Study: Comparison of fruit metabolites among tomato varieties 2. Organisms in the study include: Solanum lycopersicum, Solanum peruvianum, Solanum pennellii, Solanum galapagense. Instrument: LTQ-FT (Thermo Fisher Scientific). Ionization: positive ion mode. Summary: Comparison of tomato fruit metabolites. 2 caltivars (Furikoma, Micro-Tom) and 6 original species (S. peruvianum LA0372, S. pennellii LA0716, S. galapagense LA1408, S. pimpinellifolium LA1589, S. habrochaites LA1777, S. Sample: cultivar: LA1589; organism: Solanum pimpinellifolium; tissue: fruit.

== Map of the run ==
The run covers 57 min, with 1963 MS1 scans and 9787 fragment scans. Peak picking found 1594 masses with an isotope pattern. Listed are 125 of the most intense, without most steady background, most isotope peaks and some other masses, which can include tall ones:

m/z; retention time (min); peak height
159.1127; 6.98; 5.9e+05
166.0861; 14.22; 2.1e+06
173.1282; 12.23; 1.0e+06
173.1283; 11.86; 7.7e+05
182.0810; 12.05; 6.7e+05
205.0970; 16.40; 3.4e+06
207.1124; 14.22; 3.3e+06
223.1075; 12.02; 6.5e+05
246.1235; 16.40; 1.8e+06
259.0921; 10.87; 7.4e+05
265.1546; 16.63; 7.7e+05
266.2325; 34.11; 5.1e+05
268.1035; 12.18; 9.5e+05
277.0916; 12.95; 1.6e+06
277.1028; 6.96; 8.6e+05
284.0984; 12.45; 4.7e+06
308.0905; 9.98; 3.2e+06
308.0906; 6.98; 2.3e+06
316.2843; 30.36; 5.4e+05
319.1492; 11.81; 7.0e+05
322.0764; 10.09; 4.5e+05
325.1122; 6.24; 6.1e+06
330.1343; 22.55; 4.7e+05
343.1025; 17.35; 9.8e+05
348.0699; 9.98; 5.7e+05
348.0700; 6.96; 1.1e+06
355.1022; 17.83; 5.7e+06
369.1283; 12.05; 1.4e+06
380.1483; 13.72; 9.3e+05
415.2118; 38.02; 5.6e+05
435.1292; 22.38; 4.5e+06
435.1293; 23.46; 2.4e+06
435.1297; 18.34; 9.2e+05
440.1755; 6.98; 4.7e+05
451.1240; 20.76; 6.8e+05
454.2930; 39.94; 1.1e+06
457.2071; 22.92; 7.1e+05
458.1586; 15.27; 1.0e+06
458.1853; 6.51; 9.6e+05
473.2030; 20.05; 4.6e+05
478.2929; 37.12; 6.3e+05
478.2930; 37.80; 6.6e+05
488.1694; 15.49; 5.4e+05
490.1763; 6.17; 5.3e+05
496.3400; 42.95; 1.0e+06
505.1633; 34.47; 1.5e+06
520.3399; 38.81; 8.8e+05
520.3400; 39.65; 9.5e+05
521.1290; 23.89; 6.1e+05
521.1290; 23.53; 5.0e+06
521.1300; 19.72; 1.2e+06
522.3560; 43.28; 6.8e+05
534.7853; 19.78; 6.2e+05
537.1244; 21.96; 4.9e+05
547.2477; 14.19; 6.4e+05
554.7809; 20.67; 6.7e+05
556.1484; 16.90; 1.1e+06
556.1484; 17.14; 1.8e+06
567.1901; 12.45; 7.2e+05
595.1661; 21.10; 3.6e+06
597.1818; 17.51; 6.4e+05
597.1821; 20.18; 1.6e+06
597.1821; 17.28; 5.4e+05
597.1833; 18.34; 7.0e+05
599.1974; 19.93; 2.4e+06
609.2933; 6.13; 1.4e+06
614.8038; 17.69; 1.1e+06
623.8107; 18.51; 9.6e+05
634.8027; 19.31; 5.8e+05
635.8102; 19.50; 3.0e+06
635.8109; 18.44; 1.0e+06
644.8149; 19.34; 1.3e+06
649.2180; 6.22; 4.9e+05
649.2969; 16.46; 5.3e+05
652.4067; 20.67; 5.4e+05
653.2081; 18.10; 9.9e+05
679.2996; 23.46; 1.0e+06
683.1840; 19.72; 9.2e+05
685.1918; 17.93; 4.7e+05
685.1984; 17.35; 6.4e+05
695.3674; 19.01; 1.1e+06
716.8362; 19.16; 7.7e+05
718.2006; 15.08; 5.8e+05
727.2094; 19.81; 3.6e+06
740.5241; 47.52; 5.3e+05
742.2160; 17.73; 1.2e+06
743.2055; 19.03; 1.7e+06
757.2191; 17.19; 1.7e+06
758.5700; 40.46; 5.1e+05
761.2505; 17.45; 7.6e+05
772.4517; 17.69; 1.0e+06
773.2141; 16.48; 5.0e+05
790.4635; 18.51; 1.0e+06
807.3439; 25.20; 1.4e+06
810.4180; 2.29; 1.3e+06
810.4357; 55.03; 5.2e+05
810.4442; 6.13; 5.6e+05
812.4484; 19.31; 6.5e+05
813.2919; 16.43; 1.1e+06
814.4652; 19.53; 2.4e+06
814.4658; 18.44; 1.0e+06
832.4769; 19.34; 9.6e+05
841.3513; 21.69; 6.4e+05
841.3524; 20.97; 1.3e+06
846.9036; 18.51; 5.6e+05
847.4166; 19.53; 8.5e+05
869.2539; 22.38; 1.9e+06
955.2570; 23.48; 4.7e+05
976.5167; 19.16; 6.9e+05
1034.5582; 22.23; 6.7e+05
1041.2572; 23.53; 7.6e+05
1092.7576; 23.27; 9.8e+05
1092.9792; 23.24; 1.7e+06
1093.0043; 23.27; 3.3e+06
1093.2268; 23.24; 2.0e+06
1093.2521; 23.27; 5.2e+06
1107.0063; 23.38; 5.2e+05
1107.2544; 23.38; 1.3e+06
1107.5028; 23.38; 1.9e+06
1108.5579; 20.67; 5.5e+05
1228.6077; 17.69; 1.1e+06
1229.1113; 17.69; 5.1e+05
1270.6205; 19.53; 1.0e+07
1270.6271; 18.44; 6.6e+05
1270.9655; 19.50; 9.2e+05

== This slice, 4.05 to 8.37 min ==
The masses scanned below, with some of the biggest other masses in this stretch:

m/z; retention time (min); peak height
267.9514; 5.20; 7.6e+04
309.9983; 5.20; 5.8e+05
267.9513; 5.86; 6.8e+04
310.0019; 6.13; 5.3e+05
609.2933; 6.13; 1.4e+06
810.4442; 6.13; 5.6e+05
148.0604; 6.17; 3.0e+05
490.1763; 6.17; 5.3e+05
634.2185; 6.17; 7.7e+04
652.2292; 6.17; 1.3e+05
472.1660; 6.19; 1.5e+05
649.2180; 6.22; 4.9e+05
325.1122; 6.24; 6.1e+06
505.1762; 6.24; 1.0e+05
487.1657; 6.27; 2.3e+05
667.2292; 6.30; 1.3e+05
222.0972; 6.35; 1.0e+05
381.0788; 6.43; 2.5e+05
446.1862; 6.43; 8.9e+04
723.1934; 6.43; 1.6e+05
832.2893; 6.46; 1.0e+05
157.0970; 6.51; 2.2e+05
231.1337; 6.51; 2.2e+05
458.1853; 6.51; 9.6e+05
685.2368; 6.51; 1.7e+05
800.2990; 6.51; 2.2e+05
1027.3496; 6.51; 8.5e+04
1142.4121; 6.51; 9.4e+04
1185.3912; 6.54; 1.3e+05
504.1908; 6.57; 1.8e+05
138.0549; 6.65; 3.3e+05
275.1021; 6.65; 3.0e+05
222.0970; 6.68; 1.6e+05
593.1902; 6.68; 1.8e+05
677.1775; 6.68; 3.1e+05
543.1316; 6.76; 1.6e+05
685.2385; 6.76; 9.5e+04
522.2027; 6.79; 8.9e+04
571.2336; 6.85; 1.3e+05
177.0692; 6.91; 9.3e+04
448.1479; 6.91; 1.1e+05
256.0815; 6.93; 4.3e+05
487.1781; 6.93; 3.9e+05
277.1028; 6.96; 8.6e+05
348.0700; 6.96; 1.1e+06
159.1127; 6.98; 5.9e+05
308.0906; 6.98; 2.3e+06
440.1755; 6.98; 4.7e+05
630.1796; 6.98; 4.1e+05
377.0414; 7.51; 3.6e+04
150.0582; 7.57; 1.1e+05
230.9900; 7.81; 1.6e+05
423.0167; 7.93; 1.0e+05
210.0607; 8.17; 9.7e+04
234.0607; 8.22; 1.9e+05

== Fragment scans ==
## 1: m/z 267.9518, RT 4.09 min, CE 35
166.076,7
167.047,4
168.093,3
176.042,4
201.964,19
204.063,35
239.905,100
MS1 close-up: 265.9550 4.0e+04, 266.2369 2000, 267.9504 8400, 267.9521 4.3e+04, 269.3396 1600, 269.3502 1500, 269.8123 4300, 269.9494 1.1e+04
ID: Likely inorganic or metal-containing ion. This scan alone may not settle the call.

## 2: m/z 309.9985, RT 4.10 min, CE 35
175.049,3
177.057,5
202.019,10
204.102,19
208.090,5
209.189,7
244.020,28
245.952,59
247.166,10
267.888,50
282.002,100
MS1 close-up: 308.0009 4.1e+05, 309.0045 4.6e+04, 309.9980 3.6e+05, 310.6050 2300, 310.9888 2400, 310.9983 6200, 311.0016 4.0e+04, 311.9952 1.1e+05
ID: Likely inorganic or metal-containing ion. This scan alone may not settle the call.

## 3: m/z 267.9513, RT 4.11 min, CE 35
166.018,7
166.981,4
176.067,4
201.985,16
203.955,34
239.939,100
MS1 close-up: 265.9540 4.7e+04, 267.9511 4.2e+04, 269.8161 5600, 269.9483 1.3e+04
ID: Likely inorganic or metal-containing ion. This scan alone may not settle the call.

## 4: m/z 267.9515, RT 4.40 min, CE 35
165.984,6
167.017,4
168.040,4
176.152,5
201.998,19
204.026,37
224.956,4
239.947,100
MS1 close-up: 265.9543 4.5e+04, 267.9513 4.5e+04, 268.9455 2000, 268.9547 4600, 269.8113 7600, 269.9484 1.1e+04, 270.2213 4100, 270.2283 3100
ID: Likely inorganic or metal-containing ion. This scan alone may not settle the call.

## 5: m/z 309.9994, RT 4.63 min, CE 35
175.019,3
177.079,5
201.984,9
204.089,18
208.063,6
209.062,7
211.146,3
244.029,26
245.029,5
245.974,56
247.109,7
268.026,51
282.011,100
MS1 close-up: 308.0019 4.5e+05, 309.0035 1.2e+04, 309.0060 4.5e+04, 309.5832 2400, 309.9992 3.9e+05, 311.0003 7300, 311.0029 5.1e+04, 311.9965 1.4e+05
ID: Likely inorganic or metal-containing ion. This scan alone may not settle the call.

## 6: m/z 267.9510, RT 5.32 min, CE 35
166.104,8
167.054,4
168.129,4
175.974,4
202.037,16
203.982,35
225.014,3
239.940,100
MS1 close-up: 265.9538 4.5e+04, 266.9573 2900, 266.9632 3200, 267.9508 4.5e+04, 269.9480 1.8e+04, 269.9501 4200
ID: Likely inorganic or metal-containing ion. This scan alone may not settle the call.

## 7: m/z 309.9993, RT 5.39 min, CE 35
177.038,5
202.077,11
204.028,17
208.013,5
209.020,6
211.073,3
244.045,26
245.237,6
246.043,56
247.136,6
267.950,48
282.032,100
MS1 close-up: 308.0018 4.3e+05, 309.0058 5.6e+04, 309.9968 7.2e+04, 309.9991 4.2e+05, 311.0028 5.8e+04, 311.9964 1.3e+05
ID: Likely inorganic or metal-containing ion. This scan alone may not settle the call.

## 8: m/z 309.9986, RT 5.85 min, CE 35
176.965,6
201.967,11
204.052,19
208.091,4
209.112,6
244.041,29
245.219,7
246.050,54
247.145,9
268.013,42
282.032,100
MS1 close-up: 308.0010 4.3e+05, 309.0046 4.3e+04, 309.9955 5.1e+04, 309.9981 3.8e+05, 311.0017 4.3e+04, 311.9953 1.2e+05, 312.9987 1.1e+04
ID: Likely inorganic or metal-containing ion. This scan alone may not settle the call.

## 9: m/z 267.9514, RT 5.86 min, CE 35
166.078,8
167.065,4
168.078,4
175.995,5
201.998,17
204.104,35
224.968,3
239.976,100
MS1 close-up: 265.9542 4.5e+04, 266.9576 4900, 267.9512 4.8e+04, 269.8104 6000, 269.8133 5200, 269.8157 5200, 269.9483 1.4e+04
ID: Likely inorganic or metal-containing ion. This scan alone may not settle the call.

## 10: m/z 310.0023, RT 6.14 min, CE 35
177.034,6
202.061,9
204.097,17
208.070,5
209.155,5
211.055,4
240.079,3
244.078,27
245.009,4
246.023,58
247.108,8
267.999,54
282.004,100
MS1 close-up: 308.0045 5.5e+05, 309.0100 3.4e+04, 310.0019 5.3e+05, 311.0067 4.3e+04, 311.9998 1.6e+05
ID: Likely inorganic or metal-containing ion. This scan alone may not settle the call.

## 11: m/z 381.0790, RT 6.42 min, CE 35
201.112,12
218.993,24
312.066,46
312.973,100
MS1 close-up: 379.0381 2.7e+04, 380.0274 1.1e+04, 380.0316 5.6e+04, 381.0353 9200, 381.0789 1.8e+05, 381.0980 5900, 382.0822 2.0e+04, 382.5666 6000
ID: Likely inorganic or metal-containing ion. This scan alone may not settle the call.

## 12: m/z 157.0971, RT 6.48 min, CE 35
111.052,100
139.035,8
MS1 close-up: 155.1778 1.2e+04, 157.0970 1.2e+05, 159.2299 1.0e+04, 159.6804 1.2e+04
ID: Ion formula probably C7H13N2O2+. Some main peaks are unassigned, so the spectrum may be mixed.

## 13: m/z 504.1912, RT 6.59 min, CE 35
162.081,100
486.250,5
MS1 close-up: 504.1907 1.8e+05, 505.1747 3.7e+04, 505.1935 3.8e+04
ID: Ion formula probably C18H34NO15+. Some main peaks are unassigned, so the spectrum may be mixed.

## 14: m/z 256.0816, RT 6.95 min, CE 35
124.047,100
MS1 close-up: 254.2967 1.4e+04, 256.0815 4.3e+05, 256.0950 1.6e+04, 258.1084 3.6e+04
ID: Ion formula probably C11H14NO6+. This scan alone may not settle the call. Some main peaks are unassigned, so the spectrum may be mixed.

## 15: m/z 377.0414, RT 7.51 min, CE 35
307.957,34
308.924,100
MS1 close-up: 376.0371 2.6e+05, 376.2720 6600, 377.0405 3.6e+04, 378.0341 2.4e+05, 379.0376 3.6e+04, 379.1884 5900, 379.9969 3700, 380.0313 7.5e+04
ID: Likely metal adduct ion.

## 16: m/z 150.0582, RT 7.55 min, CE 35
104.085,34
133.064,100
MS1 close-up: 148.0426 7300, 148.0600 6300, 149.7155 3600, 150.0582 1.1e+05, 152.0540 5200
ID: Ion formula probably C5H12NO2S+. This scan alone may not settle the call. Some main peaks are unassigned, so the spectrum may be mixed.

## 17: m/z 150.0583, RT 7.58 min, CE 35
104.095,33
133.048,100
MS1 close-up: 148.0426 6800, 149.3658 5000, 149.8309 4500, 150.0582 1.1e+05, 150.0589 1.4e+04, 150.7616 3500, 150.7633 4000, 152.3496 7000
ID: Ion formula probably C5H12NO2S+. This scan alone may not settle the call. Some main peaks are unassigned, so the spectrum may be mixed.

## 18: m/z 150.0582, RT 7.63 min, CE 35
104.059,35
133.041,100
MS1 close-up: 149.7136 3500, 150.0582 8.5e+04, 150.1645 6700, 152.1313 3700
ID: Ion formula probably C5H12NO2S+. This scan alone may not settle the call. Some main peaks are unassigned, so the spectrum may be mixed.

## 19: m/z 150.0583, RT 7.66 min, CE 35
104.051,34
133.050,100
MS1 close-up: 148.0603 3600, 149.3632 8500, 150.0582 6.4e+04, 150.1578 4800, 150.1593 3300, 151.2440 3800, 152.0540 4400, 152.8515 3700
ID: Ion formula probably C5H12NO2S+. This scan alone may not settle the call. Some main peaks are unassigned, so the spectrum may be mixed.

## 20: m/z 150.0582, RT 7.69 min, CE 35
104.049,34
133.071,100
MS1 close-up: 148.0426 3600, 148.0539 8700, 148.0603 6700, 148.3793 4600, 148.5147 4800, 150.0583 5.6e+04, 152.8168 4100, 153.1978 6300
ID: Ion formula probably C5H12NO2S+. This scan alone may not settle the call. Some main peaks are unassigned, so the spectrum may be mixed.

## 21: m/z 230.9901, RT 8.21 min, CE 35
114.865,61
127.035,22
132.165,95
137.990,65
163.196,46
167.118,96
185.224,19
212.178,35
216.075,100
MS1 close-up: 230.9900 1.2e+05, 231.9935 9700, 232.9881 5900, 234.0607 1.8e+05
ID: Ion formula probably C6H8KO7+. Another ion of the same compound would help confirm this. Some main peaks are unassigned, so the spectrum may be mixed.

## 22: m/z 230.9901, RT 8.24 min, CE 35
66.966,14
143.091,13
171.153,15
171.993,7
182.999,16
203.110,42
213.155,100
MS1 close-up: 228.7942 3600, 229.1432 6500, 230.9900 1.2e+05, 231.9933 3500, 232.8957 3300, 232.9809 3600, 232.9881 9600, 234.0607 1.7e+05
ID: Ion formula probably C6H8KO7+. Another ion of the same compound would help confirm this. Some main peaks are unassigned, so the spectrum may be mixed.

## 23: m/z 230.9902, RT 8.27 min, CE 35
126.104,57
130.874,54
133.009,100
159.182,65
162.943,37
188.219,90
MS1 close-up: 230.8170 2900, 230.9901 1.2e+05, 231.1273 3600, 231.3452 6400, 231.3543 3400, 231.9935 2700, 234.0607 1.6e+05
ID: Ion formula probably C6H8KO7+. Another ion of the same compound would help confirm this. Some main peaks are unassigned, so the spectrum may be mixed.

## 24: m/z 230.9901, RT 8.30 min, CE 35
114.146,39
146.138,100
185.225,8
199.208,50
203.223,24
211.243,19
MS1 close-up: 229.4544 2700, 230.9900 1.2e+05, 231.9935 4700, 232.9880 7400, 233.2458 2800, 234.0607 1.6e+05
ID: Ion formula probably C6H8KO7+. Another ion of the same compound would help confirm this. Some main peaks are unassigned, so the spectrum may be mixed.

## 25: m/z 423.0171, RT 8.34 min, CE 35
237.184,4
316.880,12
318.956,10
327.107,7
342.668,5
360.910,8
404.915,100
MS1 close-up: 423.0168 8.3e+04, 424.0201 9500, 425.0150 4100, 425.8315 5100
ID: Likely inorganic or metal-containing ion.

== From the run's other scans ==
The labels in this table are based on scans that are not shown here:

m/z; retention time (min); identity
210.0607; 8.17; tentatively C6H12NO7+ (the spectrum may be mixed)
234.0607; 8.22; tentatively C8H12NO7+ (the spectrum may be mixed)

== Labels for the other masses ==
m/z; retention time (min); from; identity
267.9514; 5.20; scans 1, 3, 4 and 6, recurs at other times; probably an inorganic or metal-containing ion (perhaps background, or a peak's tail)
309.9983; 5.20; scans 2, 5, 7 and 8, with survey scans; probably an isotope peak of 308.0012
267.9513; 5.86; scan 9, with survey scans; probably an isotope peak of 265.9542
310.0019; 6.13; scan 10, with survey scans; probably an isotope peak of 308.0045
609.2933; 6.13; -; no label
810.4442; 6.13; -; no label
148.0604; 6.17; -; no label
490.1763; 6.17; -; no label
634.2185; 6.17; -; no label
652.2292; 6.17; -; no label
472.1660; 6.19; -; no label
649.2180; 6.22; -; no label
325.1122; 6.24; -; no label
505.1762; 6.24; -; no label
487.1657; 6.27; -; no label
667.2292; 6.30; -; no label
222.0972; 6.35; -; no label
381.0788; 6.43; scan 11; probably an inorganic or metal-containing ion
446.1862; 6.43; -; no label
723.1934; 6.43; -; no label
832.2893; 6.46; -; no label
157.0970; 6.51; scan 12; tentatively C7H13N2O2+ (the spectrum may be mixed)
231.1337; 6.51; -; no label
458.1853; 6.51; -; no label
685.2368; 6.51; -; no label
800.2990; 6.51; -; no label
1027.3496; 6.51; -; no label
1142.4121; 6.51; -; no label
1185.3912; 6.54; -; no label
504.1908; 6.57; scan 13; tentatively C18H34NO15+ (the spectrum may be mixed)
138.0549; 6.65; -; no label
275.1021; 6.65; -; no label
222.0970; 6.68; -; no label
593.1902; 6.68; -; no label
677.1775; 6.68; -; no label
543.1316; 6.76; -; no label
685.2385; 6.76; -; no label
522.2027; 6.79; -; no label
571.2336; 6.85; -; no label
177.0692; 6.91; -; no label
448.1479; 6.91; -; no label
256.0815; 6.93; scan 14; tentatively C11H14NO6+ (the spectrum may be mixed)
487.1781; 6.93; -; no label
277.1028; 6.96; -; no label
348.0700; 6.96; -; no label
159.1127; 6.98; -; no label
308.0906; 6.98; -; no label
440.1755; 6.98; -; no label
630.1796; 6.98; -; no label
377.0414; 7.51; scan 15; probably a metal adduct ion
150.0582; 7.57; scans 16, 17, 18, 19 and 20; tentatively C5H12NO2S+ (the spectrum may be mixed)
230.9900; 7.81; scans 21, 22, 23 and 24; tentatively C6H8KO7+ (the spectrum may be mixed)
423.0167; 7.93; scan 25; probably an inorganic or metal-containing ion